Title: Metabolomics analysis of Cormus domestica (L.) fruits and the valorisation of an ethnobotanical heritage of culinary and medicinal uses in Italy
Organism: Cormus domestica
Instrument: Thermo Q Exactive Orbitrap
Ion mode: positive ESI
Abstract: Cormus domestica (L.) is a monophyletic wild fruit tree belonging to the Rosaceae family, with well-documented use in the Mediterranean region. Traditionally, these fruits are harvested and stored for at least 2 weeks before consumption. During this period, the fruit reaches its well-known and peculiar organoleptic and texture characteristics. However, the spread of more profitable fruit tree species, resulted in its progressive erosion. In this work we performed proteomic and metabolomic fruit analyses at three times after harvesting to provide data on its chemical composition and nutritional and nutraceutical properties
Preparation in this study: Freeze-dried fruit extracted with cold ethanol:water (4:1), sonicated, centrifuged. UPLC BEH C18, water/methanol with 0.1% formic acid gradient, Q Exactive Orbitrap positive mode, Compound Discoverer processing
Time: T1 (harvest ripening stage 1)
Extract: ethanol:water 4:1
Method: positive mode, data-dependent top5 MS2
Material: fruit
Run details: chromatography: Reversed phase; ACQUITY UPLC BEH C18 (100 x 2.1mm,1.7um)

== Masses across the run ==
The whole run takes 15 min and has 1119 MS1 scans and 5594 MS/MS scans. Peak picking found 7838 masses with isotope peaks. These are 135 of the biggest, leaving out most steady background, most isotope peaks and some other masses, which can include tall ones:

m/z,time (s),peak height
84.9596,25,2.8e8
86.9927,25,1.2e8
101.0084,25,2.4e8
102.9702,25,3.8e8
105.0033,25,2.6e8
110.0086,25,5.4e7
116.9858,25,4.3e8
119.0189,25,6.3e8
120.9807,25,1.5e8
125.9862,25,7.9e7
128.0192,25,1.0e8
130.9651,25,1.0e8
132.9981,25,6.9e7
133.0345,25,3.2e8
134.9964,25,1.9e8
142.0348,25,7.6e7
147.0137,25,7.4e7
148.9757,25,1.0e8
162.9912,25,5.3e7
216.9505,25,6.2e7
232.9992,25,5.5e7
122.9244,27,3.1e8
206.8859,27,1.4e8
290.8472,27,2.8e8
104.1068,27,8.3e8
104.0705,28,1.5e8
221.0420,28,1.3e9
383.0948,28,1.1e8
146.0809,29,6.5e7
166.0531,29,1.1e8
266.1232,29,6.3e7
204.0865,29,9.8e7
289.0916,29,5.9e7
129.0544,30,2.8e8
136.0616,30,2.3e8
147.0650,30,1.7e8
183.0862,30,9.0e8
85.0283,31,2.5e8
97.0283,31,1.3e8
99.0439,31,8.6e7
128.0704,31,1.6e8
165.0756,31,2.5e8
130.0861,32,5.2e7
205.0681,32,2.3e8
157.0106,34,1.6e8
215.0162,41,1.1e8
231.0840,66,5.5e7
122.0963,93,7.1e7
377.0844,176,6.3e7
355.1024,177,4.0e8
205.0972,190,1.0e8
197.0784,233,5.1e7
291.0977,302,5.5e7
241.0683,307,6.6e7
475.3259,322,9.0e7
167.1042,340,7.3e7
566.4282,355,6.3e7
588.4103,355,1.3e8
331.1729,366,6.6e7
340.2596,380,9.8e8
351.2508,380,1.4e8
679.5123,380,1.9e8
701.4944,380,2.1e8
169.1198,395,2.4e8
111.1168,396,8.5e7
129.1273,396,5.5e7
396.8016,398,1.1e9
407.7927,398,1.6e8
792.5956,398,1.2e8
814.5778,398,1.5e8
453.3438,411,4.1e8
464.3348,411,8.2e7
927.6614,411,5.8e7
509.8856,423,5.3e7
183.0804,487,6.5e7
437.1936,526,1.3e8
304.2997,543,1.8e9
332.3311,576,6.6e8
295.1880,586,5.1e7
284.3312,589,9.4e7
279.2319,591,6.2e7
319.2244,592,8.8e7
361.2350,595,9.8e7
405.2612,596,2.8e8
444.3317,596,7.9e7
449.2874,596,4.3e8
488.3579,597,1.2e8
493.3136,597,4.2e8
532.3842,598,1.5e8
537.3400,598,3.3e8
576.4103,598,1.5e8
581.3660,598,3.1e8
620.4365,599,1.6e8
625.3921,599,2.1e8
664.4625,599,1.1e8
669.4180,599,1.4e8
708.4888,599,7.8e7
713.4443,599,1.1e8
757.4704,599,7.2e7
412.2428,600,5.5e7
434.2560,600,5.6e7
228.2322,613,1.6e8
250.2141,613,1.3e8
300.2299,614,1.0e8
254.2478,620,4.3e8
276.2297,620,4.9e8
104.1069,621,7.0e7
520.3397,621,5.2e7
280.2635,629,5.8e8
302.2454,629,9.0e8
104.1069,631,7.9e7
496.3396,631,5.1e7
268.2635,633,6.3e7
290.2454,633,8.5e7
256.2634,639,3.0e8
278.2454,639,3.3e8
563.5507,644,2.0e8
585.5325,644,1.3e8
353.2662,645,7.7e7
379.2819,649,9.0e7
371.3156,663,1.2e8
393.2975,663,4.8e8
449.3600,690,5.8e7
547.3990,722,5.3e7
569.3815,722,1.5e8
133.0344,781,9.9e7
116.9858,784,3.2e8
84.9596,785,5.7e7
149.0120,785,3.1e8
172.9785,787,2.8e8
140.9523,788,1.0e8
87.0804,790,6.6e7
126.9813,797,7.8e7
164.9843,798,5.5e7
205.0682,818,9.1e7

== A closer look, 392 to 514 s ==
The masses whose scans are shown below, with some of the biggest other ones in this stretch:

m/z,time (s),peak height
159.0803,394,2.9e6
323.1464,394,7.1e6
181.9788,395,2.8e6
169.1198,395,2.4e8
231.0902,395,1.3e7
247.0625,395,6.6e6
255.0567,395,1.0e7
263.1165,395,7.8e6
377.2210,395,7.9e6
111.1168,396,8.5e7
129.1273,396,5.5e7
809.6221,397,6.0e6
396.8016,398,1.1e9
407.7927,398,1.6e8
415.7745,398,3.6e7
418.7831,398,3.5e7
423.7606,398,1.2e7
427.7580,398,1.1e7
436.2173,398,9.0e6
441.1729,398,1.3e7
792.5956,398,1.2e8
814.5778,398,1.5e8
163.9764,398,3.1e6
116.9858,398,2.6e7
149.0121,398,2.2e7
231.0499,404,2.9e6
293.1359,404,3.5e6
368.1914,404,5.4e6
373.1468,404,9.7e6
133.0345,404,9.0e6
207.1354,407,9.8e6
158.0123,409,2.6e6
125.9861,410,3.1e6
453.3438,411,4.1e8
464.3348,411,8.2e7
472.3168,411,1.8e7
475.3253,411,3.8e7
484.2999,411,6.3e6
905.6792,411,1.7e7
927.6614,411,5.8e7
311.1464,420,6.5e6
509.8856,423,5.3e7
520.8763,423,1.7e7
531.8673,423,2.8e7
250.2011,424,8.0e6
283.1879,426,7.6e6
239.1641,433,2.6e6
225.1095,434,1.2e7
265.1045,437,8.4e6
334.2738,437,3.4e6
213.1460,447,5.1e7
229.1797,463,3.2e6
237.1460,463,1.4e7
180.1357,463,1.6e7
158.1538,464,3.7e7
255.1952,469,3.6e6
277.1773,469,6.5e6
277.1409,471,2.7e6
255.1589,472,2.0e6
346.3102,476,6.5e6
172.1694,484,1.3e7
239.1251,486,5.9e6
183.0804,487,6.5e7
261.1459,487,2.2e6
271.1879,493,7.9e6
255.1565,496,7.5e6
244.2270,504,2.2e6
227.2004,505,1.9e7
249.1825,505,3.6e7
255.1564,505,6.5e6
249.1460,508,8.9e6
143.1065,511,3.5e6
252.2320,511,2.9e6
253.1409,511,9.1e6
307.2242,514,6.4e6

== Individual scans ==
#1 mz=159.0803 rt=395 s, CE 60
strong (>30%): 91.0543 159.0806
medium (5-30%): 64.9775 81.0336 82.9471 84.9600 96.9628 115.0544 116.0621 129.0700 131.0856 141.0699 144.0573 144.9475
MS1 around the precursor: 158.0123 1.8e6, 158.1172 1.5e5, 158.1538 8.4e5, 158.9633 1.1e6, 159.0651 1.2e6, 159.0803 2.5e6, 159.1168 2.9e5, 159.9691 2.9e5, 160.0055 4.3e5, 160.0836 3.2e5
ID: The ion is C11H11O+.
Peaks: 81.0336: C5H5O+ loss of C6H6; 91.0543: C7H7+ loss of C4H4O; 115.0544: C9H7+ loss of C2H4O; 116.0621: C9H8+•; 129.0700: C10H9+ loss of CH2O; 131.0856: C10H11+ loss of CO; 141.0699: C11H9+ loss of H2O; 144.0573: C10H8O+•; 159.0806: C11H11O+ precursor

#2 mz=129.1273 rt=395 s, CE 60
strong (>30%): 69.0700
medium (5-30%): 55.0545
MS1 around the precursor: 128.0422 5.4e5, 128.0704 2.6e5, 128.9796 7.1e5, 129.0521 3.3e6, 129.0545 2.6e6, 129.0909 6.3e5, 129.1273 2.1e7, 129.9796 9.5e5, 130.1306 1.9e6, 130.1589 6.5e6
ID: Likely formula C8H16O ([M+H]+, ion C8H17O+).
Peaks: 55.0545: C4H7+ loss of C4H10O; 69.0700: C5H9+ loss of C3H8O

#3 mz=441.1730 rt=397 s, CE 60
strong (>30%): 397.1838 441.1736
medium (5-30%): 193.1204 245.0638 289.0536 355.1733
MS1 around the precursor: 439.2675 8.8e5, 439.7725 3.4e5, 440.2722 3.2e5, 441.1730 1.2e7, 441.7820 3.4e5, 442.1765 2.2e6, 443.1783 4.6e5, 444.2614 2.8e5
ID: Likely formula C19H30O10 ([M+Na]+, ion C19H30NaO10+).
Peaks: 193.1204: C10H18NaO2+; 245.0638: C8H14NaO7+ loss of C11H16O3; 289.0536: C9H14NaO9+ loss of C10H16O; 355.1733: C16H28NaO7+ loss of C3H2O3; 397.1838: C18H30NaO8+ loss of CO2; 441.1736: C19H30NaO10+ precursor

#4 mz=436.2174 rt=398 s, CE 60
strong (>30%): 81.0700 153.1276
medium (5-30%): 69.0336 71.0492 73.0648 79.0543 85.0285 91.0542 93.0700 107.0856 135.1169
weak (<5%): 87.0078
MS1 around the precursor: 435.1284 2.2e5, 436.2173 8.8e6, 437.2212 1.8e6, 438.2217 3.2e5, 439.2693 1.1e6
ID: Comes out with scan 3, and together they fit one molecule, C19H30O10, as [M+Na]+ there and [M+NH4]+ here. The ion is then C19H34NO10+.
Peaks: 69.0336: C4H5O+; 71.0492: C4H7O+; 73.0648: C4H9O+; 79.0543: C6H7+; 81.0700: C6H9+; 85.0285: C4H5O2+; 87.0078: C3H3O3+; 91.0542: C7H7+; 93.0700: C7H9+; 107.0856: C8H11+; 135.1169: C10H15+; 153.1276: C10H17O+

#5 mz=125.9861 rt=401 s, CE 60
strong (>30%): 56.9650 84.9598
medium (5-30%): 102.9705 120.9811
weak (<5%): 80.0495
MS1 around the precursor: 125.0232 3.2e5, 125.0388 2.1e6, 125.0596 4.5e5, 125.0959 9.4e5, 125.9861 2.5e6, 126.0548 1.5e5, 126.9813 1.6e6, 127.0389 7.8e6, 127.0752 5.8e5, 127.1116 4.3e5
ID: Likely calcium adduct ion: CaC3H4NO2+.

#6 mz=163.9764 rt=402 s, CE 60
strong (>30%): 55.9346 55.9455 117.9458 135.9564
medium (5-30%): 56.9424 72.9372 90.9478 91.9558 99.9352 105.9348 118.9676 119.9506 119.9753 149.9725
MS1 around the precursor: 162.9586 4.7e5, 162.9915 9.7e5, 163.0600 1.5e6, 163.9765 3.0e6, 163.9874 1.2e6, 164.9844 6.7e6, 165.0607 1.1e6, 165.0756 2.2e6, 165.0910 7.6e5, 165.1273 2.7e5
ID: Reads as inorganic or metal-containing ion.

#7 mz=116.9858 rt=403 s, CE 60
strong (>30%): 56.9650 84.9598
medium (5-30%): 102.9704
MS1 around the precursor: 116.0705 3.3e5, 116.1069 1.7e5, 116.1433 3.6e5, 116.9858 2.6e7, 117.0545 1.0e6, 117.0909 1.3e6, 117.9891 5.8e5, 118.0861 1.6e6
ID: Reads as inorganic or metal-containing ion.

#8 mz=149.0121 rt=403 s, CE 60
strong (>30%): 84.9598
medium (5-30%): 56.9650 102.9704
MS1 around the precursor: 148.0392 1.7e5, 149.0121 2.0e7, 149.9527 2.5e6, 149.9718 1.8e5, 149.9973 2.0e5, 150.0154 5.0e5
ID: Likely calcium adduct ion: CaC3H9O4+.

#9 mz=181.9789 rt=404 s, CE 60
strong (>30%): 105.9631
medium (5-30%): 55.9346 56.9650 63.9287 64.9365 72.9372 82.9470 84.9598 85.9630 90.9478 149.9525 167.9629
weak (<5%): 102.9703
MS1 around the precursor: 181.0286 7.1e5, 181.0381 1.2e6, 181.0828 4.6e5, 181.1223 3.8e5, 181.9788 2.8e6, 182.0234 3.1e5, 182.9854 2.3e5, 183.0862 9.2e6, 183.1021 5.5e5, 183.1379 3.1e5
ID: Reads as inorganic or metal-containing ion.

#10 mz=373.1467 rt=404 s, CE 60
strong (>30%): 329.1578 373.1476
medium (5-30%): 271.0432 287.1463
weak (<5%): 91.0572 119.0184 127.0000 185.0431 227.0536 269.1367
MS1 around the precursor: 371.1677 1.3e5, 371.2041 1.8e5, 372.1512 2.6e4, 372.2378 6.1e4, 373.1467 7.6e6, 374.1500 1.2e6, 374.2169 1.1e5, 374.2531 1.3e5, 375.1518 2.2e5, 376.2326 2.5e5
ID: Likely formula C15H26O9 ([M+Na]+, ion C15H26NaO9+).
Ranked candidates for C15H26O9 [M+Na]+: 0.20 CCCCCCOC1OC(COC(=O)CC(=O)O)C(O)C(O)C1O (in silico); 0.80 other
Peaks: 127.0000: C3H4NaO4+; 185.0431: C6H10NaO5+ loss of C9H16O4; 227.0536: C8H12NaO6+ loss of C7H14O3; 269.1367: C12H22NaO5+ loss of C3H4O4; 271.0432: C9H12NaO8+ loss of C6H14O; 287.1463: C12H24NaO6+ loss of C3H2O3; 329.1578: C14H26NaO7+ loss of CO2; 373.1476: C15H26NaO9+ precursor

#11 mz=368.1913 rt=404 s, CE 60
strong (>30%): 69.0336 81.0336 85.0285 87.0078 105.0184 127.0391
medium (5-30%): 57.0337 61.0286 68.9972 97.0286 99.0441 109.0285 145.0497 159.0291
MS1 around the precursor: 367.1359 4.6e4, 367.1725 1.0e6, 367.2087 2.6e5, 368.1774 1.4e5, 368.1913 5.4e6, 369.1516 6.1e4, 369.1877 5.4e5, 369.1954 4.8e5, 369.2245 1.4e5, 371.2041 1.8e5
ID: Comes out with scan 10, and together they fit one molecule, C15H26O9, as [M+Na]+ there and [M+NH4]+ here. The ion is then C15H30NO9+.
Ranked candidates for C15H26O9 [M+NH4]+: 0.18 CCCCCCOC1OC(COC(=O)CC(=O)O)C(O)C(O)C1O (in silico); 0.82 other
Peaks: 57.0337: C3H5O+; 61.0286: C2H5O2+; 68.9972: C3HO2+; 69.0336: C4H5O+; 81.0336: C5H5O+; 85.0285: C4H5O2+; 87.0078: C3H3O3+; 97.0286: C5H5O2+; 99.0441: C5H7O2+; 105.0184: C3H5O4+; 109.0285: C6H5O2+; 127.0391: C6H7O3+; 145.0497: C6H9O4+; 159.0291: C6H7O5+

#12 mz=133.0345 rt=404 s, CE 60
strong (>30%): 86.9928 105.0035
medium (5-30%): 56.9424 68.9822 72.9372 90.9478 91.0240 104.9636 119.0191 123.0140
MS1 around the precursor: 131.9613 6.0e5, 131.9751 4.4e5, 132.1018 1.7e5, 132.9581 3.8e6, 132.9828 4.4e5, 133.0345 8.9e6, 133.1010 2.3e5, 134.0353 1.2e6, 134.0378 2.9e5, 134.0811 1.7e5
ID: Likely magnesium adduct ion: MgC3H9O4+.

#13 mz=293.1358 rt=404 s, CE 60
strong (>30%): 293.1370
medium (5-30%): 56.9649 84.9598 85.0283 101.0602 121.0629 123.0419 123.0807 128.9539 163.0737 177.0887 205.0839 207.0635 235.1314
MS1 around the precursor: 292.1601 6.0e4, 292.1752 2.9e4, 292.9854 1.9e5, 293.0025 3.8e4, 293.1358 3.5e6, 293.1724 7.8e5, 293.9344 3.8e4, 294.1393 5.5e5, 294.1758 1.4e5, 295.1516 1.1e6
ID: Likely formula C14H22O5 ([M+Na]+, ion C14H22NaO5+).
Peaks: 85.0283: C4H5O2+; 101.0602: C5H9O2+ loss of C9H13NaO3; 121.0629: C6H10NaO+ loss of C8H12O4; 123.0419: C5H8NaO2+ loss of C9H14O3; 123.0807: C8H11O+ loss of C6H11NaO4; 163.0737: C8H12NaO2+ loss of C6H10O3; 177.0887: C9H14NaO2+ loss of C5H8O3; 205.0839: C10H14NaO3+ loss of C4H8O2; 207.0635: C9H12NaO4+ loss of C5H10O; 235.1314: C12H20NaO3+ loss of C2H2O2; 293.1370: C14H22NaO5+ precursor

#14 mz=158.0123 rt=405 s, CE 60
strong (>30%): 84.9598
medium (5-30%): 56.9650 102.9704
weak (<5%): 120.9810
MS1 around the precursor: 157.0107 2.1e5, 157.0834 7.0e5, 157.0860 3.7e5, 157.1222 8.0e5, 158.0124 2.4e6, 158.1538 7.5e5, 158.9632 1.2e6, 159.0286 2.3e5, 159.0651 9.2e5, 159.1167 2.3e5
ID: Reads as inorganic or metal-containing ion.

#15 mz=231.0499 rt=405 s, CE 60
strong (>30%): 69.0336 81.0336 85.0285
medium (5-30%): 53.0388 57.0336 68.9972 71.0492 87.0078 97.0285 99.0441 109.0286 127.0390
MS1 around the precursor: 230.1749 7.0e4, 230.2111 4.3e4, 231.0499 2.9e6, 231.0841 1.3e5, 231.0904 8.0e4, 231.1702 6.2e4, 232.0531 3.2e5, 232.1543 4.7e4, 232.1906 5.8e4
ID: The ion is C9H11O7+.
Peaks: 53.0388: C4H5+ loss of C5H6O7; 57.0336: C3H5O+ loss of C6H6O6; 68.9972: C3HO2+ loss of C6H10O5; 69.0336: C4H5O+ loss of C5H6O6; 71.0492: C4H7O+ loss of C5H4O6; 81.0336: C5H5O+ loss of C4H6O6; 85.0285: C4H5O2+ loss of C5H6O5; 87.0078: C3H3O3+ loss of C6H8O4; 97.0285: C5H5O2+ loss of C4H6O5; 99.0441: C5H7O2+ loss of C4H4O5; 109.0286: C6H5O2+ loss of C3H6O5; 127.0390: C6H7O3+ loss of C3H4O4

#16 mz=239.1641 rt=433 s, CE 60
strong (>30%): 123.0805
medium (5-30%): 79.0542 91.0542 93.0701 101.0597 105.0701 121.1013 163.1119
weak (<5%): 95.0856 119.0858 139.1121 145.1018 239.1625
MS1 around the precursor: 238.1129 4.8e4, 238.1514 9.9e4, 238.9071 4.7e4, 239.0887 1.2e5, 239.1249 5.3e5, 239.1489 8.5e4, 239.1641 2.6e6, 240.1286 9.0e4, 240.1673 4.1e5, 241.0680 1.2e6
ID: The ion is C14H23O3+.
Peaks: 79.0542: C6H7+ loss of C8H16O3; 91.0542: C7H7+ loss of C7H16O3; 93.0701: C7H9+ loss of C7H14O3; 95.0856: C7H11+ loss of C7H12O3; 101.0597: C5H9O2+ loss of C9H14O; 105.0701: C8H9+ loss of C6H14O3; 119.0858: C9H11+ loss of C5H12O3; 121.1013: C9H13+ loss of C5H10O3; 123.0805: C8H11O+ loss of C6H12O2; 139.1121: C9H15O+ loss of C5H8O2; 145.1018: C11H13+; 163.1119: C11H15O+ loss of C3H8O2; 239.1625: C14H23O3+ precursor

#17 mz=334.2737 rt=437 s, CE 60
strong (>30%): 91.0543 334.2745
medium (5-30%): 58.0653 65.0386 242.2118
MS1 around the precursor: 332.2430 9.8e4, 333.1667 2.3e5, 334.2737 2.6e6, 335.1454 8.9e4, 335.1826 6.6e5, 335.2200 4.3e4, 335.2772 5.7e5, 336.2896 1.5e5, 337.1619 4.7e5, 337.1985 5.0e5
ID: Likely formula C21H36NO2 ([M]+, ion C21H36NO2+).
Ranked candidates for C21H36NO2 [M]+: 0.20 C[N+](C)(CCCCCCCCCCCC(=O)O)Cc1ccccc1 (in silico); 0.80 other
Peaks: 58.0653: C3H8N+; 65.0386: C5H5+; 91.0543: C7H7+; 242.2118: C14H28NO2+ loss of C7H8; 334.2745: C21H36NO2+ precursor

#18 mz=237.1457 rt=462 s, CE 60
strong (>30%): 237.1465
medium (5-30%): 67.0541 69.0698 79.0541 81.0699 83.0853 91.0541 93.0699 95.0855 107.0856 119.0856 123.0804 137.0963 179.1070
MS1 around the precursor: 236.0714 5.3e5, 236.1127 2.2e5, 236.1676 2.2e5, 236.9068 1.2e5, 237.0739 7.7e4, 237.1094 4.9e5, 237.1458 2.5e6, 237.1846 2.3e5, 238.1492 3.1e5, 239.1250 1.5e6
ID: The ion is C12H22NaO3+. Another ion of the same compound would help confirm this.
Peaks: 67.0541: C5H7+ loss of C7H15NaO3; 69.0698: C5H9+ loss of C7H13NaO3; 79.0541: C6H7+; 81.0699: C6H9+ loss of C6H13NaO3; 83.0853: C6H11+ loss of C6H11NaO3; 91.0541: C7H7+; 93.0699: C7H9+; 95.0855: C7H11+ loss of C5H11NaO3; 107.0856: C8H11+; 119.0856: C9H11+; 123.0804: C8H11O+; 137.0963: C9H13O+; 237.1465: C12H22NaO3+ precursor

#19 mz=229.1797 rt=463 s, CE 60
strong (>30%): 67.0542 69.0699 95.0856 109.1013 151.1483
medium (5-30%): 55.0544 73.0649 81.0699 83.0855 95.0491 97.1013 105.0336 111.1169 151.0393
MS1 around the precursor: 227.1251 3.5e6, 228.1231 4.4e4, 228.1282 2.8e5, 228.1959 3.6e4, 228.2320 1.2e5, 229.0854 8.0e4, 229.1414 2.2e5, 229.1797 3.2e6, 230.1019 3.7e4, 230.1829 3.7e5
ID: Likely formula C13H24O3 ([M+H]+, ion C13H25O3+).
Peaks: 55.0544: C4H7+ loss of C9H18O3; 67.0542: C5H7+ loss of C8H18O3; 69.0699: C5H9+ loss of C8H16O3; 73.0649: C4H9O+ loss of C9H16O2; 81.0699: C6H9+ loss of C7H16O3; 83.0855: C6H11+ loss of C7H14O3; 95.0491: C6H7O+; 95.0856: C7H11+ loss of C6H14O3; 97.1013: C7H13+ loss of C6H12O3; 109.1013: C8H13+ loss of C5H12O3; 111.1169: C8H15+ loss of C5H10O3; 151.1483: C11H19+ loss of C2H6O3

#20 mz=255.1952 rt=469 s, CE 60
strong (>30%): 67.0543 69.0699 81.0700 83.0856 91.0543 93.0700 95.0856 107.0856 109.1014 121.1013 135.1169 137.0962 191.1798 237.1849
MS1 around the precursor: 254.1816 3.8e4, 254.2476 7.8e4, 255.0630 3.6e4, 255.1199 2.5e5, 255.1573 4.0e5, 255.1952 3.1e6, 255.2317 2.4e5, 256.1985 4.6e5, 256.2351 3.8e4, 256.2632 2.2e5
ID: The ion is C15H27O3+.
Peaks: 67.0543: C5H7+ loss of C10H20O3; 69.0699: C5H9+ loss of C10H18O3; 81.0700: C6H9+ loss of C9H18O3; 83.0856: C6H11+ loss of C9H16O3; 91.0543: C7H7+; 93.0700: C7H9+ loss of C8H18O3; 95.0856: C7H11+ loss of C8H16O3; 107.0856: C8H11+ loss of C7H16O3; 109.1014: C8H13+ loss of C7H14O3; 121.1013: C9H13+ loss of C6H14O3; 135.1169: C10H15+ loss of C5H12O3; 137.0962: C9H13O+ loss of C6H14O2; 191.1798: C14H23+ loss of CH2O2 + H2O; 237.1849: C15H25O2+ loss of H2O

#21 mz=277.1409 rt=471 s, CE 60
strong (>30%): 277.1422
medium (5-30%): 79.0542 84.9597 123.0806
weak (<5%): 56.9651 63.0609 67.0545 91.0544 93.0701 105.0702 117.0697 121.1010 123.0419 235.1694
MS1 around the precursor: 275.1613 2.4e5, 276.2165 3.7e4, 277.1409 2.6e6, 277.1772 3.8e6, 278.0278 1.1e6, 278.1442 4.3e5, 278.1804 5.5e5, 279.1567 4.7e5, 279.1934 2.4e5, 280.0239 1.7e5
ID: The ion is C14H22NaO4+. Another ion of the same compound would help confirm this.
Peaks: 67.0545: C5H7+; 79.0542: C6H7+ loss of C8H15NaO4; 91.0544: C7H7+ loss of C7H15NaO4; 93.0701: C7H9+ loss of C7H13NaO4; 105.0702: C8H9+ loss of C6H13NaO4; 117.0697: C9H9+; 121.1010: C9H13+ loss of C5H9NaO4; 123.0419: C5H8NaO2+ loss of C9H14O2; 123.0806: C8H11O+ loss of C6H11NaO3; 277.1422: C14H22NaO4+ precursor

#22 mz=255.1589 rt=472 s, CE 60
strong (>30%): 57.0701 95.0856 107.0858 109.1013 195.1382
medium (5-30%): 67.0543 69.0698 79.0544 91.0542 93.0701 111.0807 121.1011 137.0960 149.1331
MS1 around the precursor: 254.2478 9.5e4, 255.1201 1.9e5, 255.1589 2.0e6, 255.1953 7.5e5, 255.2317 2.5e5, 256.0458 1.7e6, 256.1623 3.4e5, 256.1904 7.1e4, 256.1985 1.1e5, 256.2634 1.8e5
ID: The ion is C14H23O4+.
Peaks: 57.0701: C4H9+ loss of C10H14O4; 67.0543: C5H7+ loss of C9H16O4; 69.0698: C5H9+ loss of C9H14O4; 79.0544: C6H7+ loss of C8H16O4; 91.0542: C7H7+ loss of C7H16O4; 93.0701: C7H9+ loss of C7H14O4; 95.0856: C7H11+ loss of C7H12O4; 107.0858: C8H11+ loss of C6H12O4; 109.1013: C8H13+ loss of C6H10O4; 111.0807: C7H11O+ loss of C7H12O3; 121.1011: C9H13+ loss of C5H10O4; 137.0960: C9H13O+ loss of C5H10O3; 149.1331: C11H17+ loss of C3H6O4; 195.1382: C12H19O2+ loss of C2H4O2

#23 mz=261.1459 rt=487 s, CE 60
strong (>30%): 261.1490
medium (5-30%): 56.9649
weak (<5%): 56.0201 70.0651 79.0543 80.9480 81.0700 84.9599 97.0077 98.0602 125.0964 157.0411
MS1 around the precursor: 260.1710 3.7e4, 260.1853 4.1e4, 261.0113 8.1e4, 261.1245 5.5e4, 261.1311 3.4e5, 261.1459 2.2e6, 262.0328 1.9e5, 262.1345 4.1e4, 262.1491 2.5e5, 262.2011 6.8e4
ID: Low-mass fragments fit 125.0964 C8H13O+, 98.0602 C5H8NO+, 81.0700 C6H9+, 79.0543 C6H7+, 70.0651 C4H8N+. Formula: undetermined. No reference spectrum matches.

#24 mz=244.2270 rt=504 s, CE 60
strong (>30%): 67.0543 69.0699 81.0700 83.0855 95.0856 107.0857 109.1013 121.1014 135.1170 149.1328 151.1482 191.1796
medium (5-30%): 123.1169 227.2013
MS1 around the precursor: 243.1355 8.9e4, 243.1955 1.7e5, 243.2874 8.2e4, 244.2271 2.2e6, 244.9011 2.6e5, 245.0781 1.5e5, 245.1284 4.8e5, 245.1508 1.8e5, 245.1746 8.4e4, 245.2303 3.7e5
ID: The ion is C14H30NO2+.
Peaks: 67.0543: C5H7+; 69.0699: C5H9+ loss of C9H21NO2; 81.0700: C6H9+; 83.0855: C6H11+ loss of C8H19NO2; 95.0856: C7H11+; 107.0857: C8H11+; 109.1013: C8H13+; 121.1014: C9H13+; 123.1169: C9H15+; 149.1328: C11H17+; 151.1482: C11H19+; 191.1796: C14H23+ loss of 2 H2O + NH3; 227.2013: C14H27O2+ loss of NH3

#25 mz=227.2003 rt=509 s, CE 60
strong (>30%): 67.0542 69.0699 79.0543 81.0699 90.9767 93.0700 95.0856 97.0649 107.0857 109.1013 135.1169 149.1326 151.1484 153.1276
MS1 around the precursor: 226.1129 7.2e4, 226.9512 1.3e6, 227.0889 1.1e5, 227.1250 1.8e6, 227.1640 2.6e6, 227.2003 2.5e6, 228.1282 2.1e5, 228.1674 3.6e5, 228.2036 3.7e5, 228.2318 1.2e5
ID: Comes out with scan 24, and the two masses fit one molecule, C14H26O2, as [M+NH4]+ there and [M+H]+ here. The ion is then C14H27O2+.
Peaks: 67.0542: C5H7+ loss of C9H20O2; 69.0699: C5H9+ loss of C9H18O2; 79.0543: C6H7+; 81.0699: C6H9+ loss of C8H18O2; 93.0700: C7H9+; 95.0856: C7H11+ loss of C7H16O2; 97.0649: C6H9O+ loss of C8H18O; 107.0857: C8H11+; 109.1013: C8H13+ loss of C6H14O2; 149.1326: C11H17+; 151.1484: C11H19+ loss of C3H8O2; 153.1276: C10H17O+ loss of C4H10O

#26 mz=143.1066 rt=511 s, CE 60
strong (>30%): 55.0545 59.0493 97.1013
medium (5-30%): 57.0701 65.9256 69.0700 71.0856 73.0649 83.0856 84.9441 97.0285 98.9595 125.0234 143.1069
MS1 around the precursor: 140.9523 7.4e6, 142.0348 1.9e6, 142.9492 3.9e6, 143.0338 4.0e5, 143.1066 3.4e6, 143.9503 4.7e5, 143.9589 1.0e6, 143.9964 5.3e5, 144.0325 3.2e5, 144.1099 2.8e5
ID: Likely formula C8H14O2 ([M+H]+, ion C8H15O2+). The spectrum may be mixed.
Peaks: 55.0545: C4H7+ loss of C4H8O2; 57.0701: C4H9+ loss of C4H6O2; 59.0493: C3H7O+ loss of C5H8O; 69.0700: C5H9+ loss of C3H6O2; 71.0856: C5H11+ loss of C3H4O2; 73.0649: C4H9O+ loss of C4H6O; 83.0856: C6H11+ loss of C2H4O2; 97.1013: C7H13+ loss of CH2O2; 143.1069: C8H15O2+ precursor

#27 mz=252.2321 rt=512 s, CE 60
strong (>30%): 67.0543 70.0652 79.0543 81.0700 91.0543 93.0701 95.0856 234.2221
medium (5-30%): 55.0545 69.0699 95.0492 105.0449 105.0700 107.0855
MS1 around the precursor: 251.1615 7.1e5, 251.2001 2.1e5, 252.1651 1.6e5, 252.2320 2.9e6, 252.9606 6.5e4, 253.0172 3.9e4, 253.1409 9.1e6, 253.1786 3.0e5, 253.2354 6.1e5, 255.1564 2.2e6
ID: Likely formula C16H29NO ([M+H]+, ion C16H30NO+).
Peaks: 55.0545: C4H7+ loss of C12H23NO; 67.0543: C5H7+ loss of C11H23NO; 69.0699: C5H9+ loss of C11H21NO; 70.0652: C4H8N+ loss of C12H22O; 79.0543: C6H7+ loss of C10H23NO; 81.0700: C6H9+ loss of C10H21NO; 91.0543: C7H7+; 93.0701: C7H9+ loss of C9H21NO; 95.0492: C6H7O+ loss of C10H23N; 95.0856: C7H11+ loss of C9H19NO; 105.0700: C8H9+; 107.0855: C8H11+ loss of C8H19NO; 234.2221: C16H28N+ loss of H2O

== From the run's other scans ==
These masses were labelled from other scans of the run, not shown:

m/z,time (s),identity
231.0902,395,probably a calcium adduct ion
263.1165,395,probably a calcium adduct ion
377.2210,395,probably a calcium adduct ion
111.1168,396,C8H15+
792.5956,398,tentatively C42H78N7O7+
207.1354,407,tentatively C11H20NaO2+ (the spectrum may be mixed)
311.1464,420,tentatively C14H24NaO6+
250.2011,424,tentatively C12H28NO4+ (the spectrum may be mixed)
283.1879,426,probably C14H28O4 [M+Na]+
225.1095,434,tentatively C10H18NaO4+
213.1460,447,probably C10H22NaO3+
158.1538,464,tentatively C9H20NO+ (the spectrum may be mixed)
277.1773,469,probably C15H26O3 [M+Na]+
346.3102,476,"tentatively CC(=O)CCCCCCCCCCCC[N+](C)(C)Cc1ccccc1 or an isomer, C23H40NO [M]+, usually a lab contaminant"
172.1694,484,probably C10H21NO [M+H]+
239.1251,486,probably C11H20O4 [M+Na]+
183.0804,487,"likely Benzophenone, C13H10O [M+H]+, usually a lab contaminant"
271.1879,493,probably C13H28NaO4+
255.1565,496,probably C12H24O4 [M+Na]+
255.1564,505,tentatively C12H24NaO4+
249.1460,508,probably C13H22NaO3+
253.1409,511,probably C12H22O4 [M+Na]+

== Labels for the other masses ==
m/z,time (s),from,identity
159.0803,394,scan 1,C11H11O+
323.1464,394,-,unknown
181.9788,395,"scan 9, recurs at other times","probably an inorganic or metal-containing ion (perhaps background, or a peak's tail)"
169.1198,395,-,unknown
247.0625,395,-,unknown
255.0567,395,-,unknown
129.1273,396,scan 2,probably C8H16O [M+H]+
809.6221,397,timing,probably [M+NH4]+ of the molecule that gives 792.5956 (tentatively C42H77N7O7)
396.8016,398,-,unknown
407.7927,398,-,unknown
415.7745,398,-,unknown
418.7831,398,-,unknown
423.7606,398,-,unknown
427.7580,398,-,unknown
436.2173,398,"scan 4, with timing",probably [M+NH4]+ of the molecule that gives 441.1729 (C19H30O10)
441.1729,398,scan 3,probably C19H30O10 [M+Na]+
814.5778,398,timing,probably [M+Na]+ of the molecule that gives 792.5956 (tentatively C42H77N7O7)
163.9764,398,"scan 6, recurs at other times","probably an inorganic or metal-containing ion (perhaps background, or a peak's tail)"
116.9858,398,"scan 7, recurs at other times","probably an inorganic or metal-containing ion (perhaps background, or a peak's tail)"
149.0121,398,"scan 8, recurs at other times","probably a calcium adduct ion (perhaps background, or a peak's tail)"
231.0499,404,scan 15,C9H11O7+
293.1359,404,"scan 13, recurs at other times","probably C14H22O5 [M+Na]+ (perhaps background, or a peak's tail)"
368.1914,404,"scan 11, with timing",probably [M+NH4]+ of the molecule that gives 373.1468 (C15H26O9)
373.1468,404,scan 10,probably C15H26O9 [M+Na]+
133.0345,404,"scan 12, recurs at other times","probably a magnesium adduct ion (perhaps background, or a peak's tail)"
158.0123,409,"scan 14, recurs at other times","probably an inorganic or metal-containing ion (perhaps background, or a peak's tail)"
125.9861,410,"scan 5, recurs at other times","probably a calcium adduct ion (perhaps background, or a peak's tail)"
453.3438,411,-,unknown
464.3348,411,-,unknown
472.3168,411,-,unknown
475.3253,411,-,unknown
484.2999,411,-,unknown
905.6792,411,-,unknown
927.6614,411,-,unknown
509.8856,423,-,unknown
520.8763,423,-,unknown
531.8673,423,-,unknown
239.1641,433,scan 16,C14H23O3+
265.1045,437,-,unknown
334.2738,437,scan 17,probably C21H36NO2 [M]+
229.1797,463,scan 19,probably C13H24O3 [M+H]+
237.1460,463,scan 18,probably C12H22NaO3+
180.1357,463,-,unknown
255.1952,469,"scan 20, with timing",probably [M+H]+ of the molecule that gives 277.1773 (C15H26O3)
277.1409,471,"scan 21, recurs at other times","probably C14H22NaO4+ (perhaps background, or a peak's tail)"
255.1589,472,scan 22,C14H23O4+
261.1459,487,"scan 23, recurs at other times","unknown (perhaps background, or a peak's tail)"
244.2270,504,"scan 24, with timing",probably [M+NH4]+ of the molecule that gives 227.2004 (C14H26O2)
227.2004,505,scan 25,probably C14H26O2 [M+H]+
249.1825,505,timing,probably [M+Na]+ of the molecule that gives 227.2004 (C14H26O2)
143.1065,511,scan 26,probably C8H14O2 [M+H]+ (the spectrum may be mixed)
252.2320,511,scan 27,probably C16H29NO [M+H]+
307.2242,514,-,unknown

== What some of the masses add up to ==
- At 398 s, 2 masses probably come from one molecule, C19H30O10: 441.1729 [M+Na]+ and 436.2173 [M+NH4]+.
- At 398 s, 3 masses probably come from one molecule, C42H77N7O7: 792.5956 [M+H]+, 814.5778 [M+Na]+ and 809.6221 [M+NH4]+.
- At 404 s, 2 masses probably come from one molecule, C15H26O9: 373.1468 [M+Na]+ and 368.1914 [M+NH4]+.
- At 469 s, 2 masses probably come from one molecule, C15H26O3: 277.1773 [M+Na]+ and 255.1952 [M+H]+.
- At 505 s, 3 masses probably come from one molecule, C14H26O2: 227.2004 [M+H]+, 249.1825 [M+Na]+ and 244.2270 [M+NH4]+.